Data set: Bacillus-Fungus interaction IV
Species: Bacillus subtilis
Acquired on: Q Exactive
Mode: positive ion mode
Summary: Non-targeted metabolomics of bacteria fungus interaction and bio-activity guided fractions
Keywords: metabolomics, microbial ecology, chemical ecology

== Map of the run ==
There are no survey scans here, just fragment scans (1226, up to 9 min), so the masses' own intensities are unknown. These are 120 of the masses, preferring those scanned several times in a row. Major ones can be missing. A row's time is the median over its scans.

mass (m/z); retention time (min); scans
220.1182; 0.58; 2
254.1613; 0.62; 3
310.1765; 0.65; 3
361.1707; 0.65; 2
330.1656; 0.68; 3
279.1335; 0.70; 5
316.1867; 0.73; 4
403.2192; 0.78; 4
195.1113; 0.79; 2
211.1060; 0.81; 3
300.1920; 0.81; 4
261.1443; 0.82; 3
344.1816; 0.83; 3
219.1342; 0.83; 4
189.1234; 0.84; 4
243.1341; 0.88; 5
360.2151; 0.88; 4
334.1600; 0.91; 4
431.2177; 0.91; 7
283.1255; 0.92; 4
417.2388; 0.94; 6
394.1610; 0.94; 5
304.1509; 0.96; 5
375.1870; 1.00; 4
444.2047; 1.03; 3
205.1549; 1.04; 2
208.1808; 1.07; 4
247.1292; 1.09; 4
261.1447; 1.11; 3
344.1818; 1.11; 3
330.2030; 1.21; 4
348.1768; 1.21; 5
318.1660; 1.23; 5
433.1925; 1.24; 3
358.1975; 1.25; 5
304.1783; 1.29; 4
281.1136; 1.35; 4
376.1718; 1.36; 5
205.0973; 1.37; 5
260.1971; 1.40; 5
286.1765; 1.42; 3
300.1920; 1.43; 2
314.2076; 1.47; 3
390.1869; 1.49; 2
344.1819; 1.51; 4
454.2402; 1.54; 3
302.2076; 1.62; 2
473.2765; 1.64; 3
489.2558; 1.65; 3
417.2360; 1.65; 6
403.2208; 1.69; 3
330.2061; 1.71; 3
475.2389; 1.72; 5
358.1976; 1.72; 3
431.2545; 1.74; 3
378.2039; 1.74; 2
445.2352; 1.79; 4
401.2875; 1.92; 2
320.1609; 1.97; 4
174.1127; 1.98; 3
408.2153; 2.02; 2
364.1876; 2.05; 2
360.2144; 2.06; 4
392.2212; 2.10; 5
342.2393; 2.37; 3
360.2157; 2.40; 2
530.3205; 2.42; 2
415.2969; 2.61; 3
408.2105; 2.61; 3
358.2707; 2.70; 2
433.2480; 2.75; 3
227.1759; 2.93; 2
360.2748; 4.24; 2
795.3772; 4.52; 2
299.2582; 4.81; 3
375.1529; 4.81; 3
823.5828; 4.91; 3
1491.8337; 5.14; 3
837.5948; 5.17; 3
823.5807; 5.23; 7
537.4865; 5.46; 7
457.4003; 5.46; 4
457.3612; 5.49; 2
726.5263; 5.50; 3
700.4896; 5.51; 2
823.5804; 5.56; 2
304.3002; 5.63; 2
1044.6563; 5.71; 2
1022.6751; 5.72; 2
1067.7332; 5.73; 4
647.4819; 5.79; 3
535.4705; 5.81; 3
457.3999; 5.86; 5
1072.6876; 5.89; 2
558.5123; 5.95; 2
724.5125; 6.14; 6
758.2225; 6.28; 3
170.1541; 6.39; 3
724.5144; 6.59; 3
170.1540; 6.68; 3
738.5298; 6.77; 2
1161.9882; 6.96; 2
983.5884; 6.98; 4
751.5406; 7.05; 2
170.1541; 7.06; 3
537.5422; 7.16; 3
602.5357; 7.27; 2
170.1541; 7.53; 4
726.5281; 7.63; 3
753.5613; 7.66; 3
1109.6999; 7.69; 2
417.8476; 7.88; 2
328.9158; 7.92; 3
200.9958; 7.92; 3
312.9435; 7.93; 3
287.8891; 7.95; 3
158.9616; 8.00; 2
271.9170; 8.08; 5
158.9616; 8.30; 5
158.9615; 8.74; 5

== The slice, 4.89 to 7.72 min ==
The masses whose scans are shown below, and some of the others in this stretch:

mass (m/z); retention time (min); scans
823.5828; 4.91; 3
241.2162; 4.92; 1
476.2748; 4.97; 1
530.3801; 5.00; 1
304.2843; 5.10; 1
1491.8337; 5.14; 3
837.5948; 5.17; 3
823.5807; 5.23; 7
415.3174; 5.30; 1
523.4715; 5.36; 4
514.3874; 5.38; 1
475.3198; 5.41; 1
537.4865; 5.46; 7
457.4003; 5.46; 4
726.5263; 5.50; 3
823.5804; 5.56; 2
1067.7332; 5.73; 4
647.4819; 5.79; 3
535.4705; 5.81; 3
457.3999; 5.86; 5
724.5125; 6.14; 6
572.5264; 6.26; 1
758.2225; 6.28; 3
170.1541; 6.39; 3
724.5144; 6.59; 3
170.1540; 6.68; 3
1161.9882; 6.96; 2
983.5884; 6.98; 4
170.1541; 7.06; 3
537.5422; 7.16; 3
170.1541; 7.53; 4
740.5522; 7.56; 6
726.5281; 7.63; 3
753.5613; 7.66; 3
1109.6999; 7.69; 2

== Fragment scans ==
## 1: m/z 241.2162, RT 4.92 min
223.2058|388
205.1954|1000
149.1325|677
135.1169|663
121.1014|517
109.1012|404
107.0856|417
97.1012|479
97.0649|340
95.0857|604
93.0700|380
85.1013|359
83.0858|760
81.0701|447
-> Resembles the [M+H]+ spectrum of Lactobacillic acid (CCCCCCC1CC1CCCCCCCCCC(=O)O, m/z 297.2788); the precursor differs by -C4H8. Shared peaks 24, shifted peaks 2. Formula C15H28O2, [M+H]+. The scaffold is a hypothesis.
Peak formulas, by exact mass:
81.0701 C6H9+
83.0858 C6H11+
85.1013 C6H13+
93.0700 C7H9+
95.0857 C7H11+
97.0649 C6H9O+
97.1012 C7H13+
107.0856 C8H11+
109.1012 C8H13+
121.1014 C9H13+
205.1954 C15H25+ loss of 2 H2O
223.2058 C15H27O+ loss of H2O

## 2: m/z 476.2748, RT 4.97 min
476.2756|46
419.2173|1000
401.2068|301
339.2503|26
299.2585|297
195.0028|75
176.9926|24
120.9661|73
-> Likely formula C21H44NO7P ([M+Na]+, ion C21H44NNaO7P+).
Ranked candidates for C21H44NO7P [M+Na]+:
0.30 CCC(C)CCCCCCCCCCC(=O)OCC(O)COP(=O)(O)OCCNC
0.14 CCCCCCCCCCCCCCC(=O)OCC(O)COP(=O)(O)OCCNC (in silico)
0.56 something else
Peak formulas, by exact mass:
195.0028 C3H9NaO6P+
299.2585 C18H35O3+
401.2068 C18H35NaO6P+ loss of C3H9NO
419.2173 C18H37NaO7P+ loss of C3H7N
476.2756 precursor

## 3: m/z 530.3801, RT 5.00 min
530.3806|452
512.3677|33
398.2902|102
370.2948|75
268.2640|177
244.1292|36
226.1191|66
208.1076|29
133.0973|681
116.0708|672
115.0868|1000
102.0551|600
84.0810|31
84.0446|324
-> Likely formula C27H51N3O7 ([M+H]+, ion C27H52N3O7+).
Ranked candidates for C27H51N3O7 [M+H]+:
0.23 CCCCCCCCCCCCCCC(O)CC(=O)NC(CCC(=O)O)C(=O)NC(CCCN)C(=O)O (in silico)
0.77 something else
Peak formulas, by exact mass:
84.0446 C4H6NO+
102.0551 C4H8NO2+
115.0868 C5H11N2O+
116.0708 C5H10NO2+
133.0973 C5H13N2O2+
226.1191 C10H16N3O3+
268.2640 C17H34NO+
370.2948 C21H40NO4+
398.2902 C22H40NO5+
530.3806 precursor

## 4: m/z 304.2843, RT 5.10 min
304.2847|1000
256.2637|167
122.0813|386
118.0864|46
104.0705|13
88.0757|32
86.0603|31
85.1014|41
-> The ion is C17H38NO3+.
Peak formulas, by exact mass:
85.1014 C6H13+
86.0603 C4H8NO+
88.0757 C4H10NO+
118.0864 C5H12NO2+
122.0813 C4H12NO3+
256.2637 C16H34NO+ loss of CH4O2
304.2847 precursor

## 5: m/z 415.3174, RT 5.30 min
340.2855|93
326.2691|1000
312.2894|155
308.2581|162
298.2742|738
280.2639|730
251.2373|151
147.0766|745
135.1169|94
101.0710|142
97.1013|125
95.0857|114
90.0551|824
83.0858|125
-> Likely formula C22H42N2O5 ([M+H]+, ion C22H43N2O5+).
Peak formulas, by exact mass:
83.0858 C6H11+
90.0551 C3H8NO2+
95.0857 C7H11+
97.1013 C7H13+
101.0710 C4H9N2O+
135.1169 C10H15+
147.0766 C5H11N2O3+
251.2373 C17H31O+
280.2639 C18H34NO+
298.2742 C18H36NO2+
308.2581 C19H34NO2+
312.2894 C19H38NO2+
326.2691 C19H36NO3+ loss of C3H7NO2
340.2855 C20H38NO3+ loss of C2H5NO2

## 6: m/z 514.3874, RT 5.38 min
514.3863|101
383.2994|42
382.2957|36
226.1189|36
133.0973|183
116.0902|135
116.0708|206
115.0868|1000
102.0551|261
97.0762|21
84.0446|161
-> Likely formula C27H51N3O6 ([M+H]+, ion C27H52N3O6+).
Ranked candidates for C27H51N3O6 [M+H]+:
0.12 CCCCCCCCCCCCCCCCC(=O)NC(CCC(=O)O)C(=O)NC(CCCN)C(=O)O (in silico)
0.04 CCC(C)CCCCCCCCCCCCC(=O)NC(CCC(=O)O)C(=O)NC(CCCN)C(=O)O (in silico)
0.03 CC(C)CCCCCCCCCCCCCC(=O)NC(CCC(=O)O)C(=O)NC(CCCN)C(=O)O (in silico)
0.81 something else
Peak formulas, by exact mass:
84.0446 C4H6NO+
102.0551 C4H8NO2+
115.0868 C5H11N2O+
116.0708 C5H10NO2+
133.0973 C5H13N2O2+
514.3863 precursor

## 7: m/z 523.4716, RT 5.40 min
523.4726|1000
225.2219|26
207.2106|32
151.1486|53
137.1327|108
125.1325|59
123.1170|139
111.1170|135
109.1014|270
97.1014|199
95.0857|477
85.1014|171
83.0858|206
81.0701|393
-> Best ion formula, uncertain: C33H63O4+.
Peak formulas, by exact mass:
81.0701 C6H9+
83.0858 C6H11+
85.1014 C6H13+
95.0857 C7H11+
97.1014 C7H13+
109.1014 C8H13+
111.1170 C8H15+
123.1170 C9H15+
125.1325 C9H17+
137.1327 C10H17+
151.1486 C11H19+
207.2106 C15H27+
225.2219 C15H29O+
523.4726 precursor

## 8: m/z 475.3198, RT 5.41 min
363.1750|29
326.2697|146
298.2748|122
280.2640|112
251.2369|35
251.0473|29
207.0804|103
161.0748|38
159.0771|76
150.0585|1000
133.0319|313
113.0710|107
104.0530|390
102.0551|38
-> Likely formula C24H46N2O5S ([M+H]+, ion C24H47N2O5S+). Likely class: Carboxylic acids and derivatives.
Ranked candidates for C24H46N2O5S [M+H]+:
0.21 CCCCCCCCCCCCCCC(O)CC(=O)NCC(=O)NC(CCSC)C(=O)O (in silico)
0.79 something else
Peak formulas, by exact mass:
104.0530 C4H10NS+
113.0710 C5H9N2O+
133.0319 C5H9O2S+
150.0585 C5H12NO2S+
159.0771 C6H11N2O3+
280.2640 C18H34NO+
298.2748 C18H36NO2+
326.2697 C19H36NO3+

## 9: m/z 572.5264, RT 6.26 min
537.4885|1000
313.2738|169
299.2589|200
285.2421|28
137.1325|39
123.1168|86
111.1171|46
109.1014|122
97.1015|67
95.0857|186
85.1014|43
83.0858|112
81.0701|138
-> Best ion formula, uncertain: C34H70NO5+.
Peak formulas, by exact mass:
81.0701 C6H9+
83.0858 C6H11+
85.1014 C6H13+
95.0857 C7H11+
97.1015 C7H13+
109.1014 C8H13+
111.1171 C8H15+
123.1168 C9H15+
299.2589 C18H35O3+
313.2738 C19H37O3+
537.4885 C34H65O4+ loss of H2O + NH3

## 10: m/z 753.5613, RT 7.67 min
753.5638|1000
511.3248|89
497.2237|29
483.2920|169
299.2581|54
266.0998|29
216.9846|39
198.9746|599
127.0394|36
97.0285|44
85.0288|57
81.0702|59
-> By mass alone: 127.0394 C6H7O3+, 97.0285 C5H5O2+, 85.0288 C4H5O2+, 81.0702 C6H9+.

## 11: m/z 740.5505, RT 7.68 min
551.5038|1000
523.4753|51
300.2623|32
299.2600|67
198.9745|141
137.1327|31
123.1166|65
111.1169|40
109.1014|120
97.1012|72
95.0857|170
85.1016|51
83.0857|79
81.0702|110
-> By mass alone: 123.1166 C9H15+, 109.1014 C8H13+, 97.1012 C7H13+, 95.0857 C7H11+, 85.1016 C6H13+, 83.0857 C6H11+, 81.0702 C6H9+.

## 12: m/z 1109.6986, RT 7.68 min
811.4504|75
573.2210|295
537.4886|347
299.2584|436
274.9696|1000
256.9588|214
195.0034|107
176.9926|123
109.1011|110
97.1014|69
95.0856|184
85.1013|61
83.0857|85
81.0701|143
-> By mass alone: 109.1011 C8H13+, 97.1014 C7H13+, 95.0856 C7H11+, 85.1013 C6H13+, 83.0857 C6H11+, 81.0701 C6H9+.

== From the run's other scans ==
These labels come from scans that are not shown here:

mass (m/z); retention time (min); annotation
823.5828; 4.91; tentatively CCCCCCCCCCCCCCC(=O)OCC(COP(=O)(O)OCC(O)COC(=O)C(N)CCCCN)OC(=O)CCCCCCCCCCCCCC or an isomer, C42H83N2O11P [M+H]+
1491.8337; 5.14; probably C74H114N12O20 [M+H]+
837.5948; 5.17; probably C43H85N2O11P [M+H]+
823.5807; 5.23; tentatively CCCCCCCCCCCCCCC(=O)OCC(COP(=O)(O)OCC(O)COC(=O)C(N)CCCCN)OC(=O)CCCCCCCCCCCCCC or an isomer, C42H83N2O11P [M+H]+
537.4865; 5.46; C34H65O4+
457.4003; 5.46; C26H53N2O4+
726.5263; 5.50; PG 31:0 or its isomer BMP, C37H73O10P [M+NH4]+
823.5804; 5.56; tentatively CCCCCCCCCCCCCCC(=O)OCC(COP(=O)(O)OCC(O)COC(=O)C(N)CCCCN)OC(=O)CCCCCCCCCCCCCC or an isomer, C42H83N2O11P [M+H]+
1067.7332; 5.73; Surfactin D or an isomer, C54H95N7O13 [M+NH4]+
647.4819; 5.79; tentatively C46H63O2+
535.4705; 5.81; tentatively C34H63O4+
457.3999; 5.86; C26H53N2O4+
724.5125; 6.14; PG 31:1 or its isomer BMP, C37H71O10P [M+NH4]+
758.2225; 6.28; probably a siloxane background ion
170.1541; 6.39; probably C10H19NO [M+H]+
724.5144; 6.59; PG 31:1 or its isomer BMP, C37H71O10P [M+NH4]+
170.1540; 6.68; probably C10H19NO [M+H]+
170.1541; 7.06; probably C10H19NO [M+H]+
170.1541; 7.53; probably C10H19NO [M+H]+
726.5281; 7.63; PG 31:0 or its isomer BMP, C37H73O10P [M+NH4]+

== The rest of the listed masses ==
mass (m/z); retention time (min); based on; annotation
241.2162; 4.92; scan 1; probably C15H28O2 [M+H]+
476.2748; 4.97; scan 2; probably C21H44NO7P [M+Na]+
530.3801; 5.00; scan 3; probably C27H51N3O7 [M+H]+
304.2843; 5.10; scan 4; C17H38NO3+
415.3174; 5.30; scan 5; probably C22H42N2O5 [M+H]+
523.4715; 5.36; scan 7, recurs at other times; tentatively C33H63O4+ (perhaps background, or a peak's tail)
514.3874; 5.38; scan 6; probably C27H51N3O6 [M+H]+
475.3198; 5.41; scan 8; probably C24H46N2O5S [M+H]+
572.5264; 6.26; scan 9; tentatively C34H70NO5+
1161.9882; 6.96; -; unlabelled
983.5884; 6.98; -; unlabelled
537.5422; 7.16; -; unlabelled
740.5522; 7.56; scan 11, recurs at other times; unlabelled (perhaps background, or a peak's tail)
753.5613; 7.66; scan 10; unlabelled
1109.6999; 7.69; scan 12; unlabelled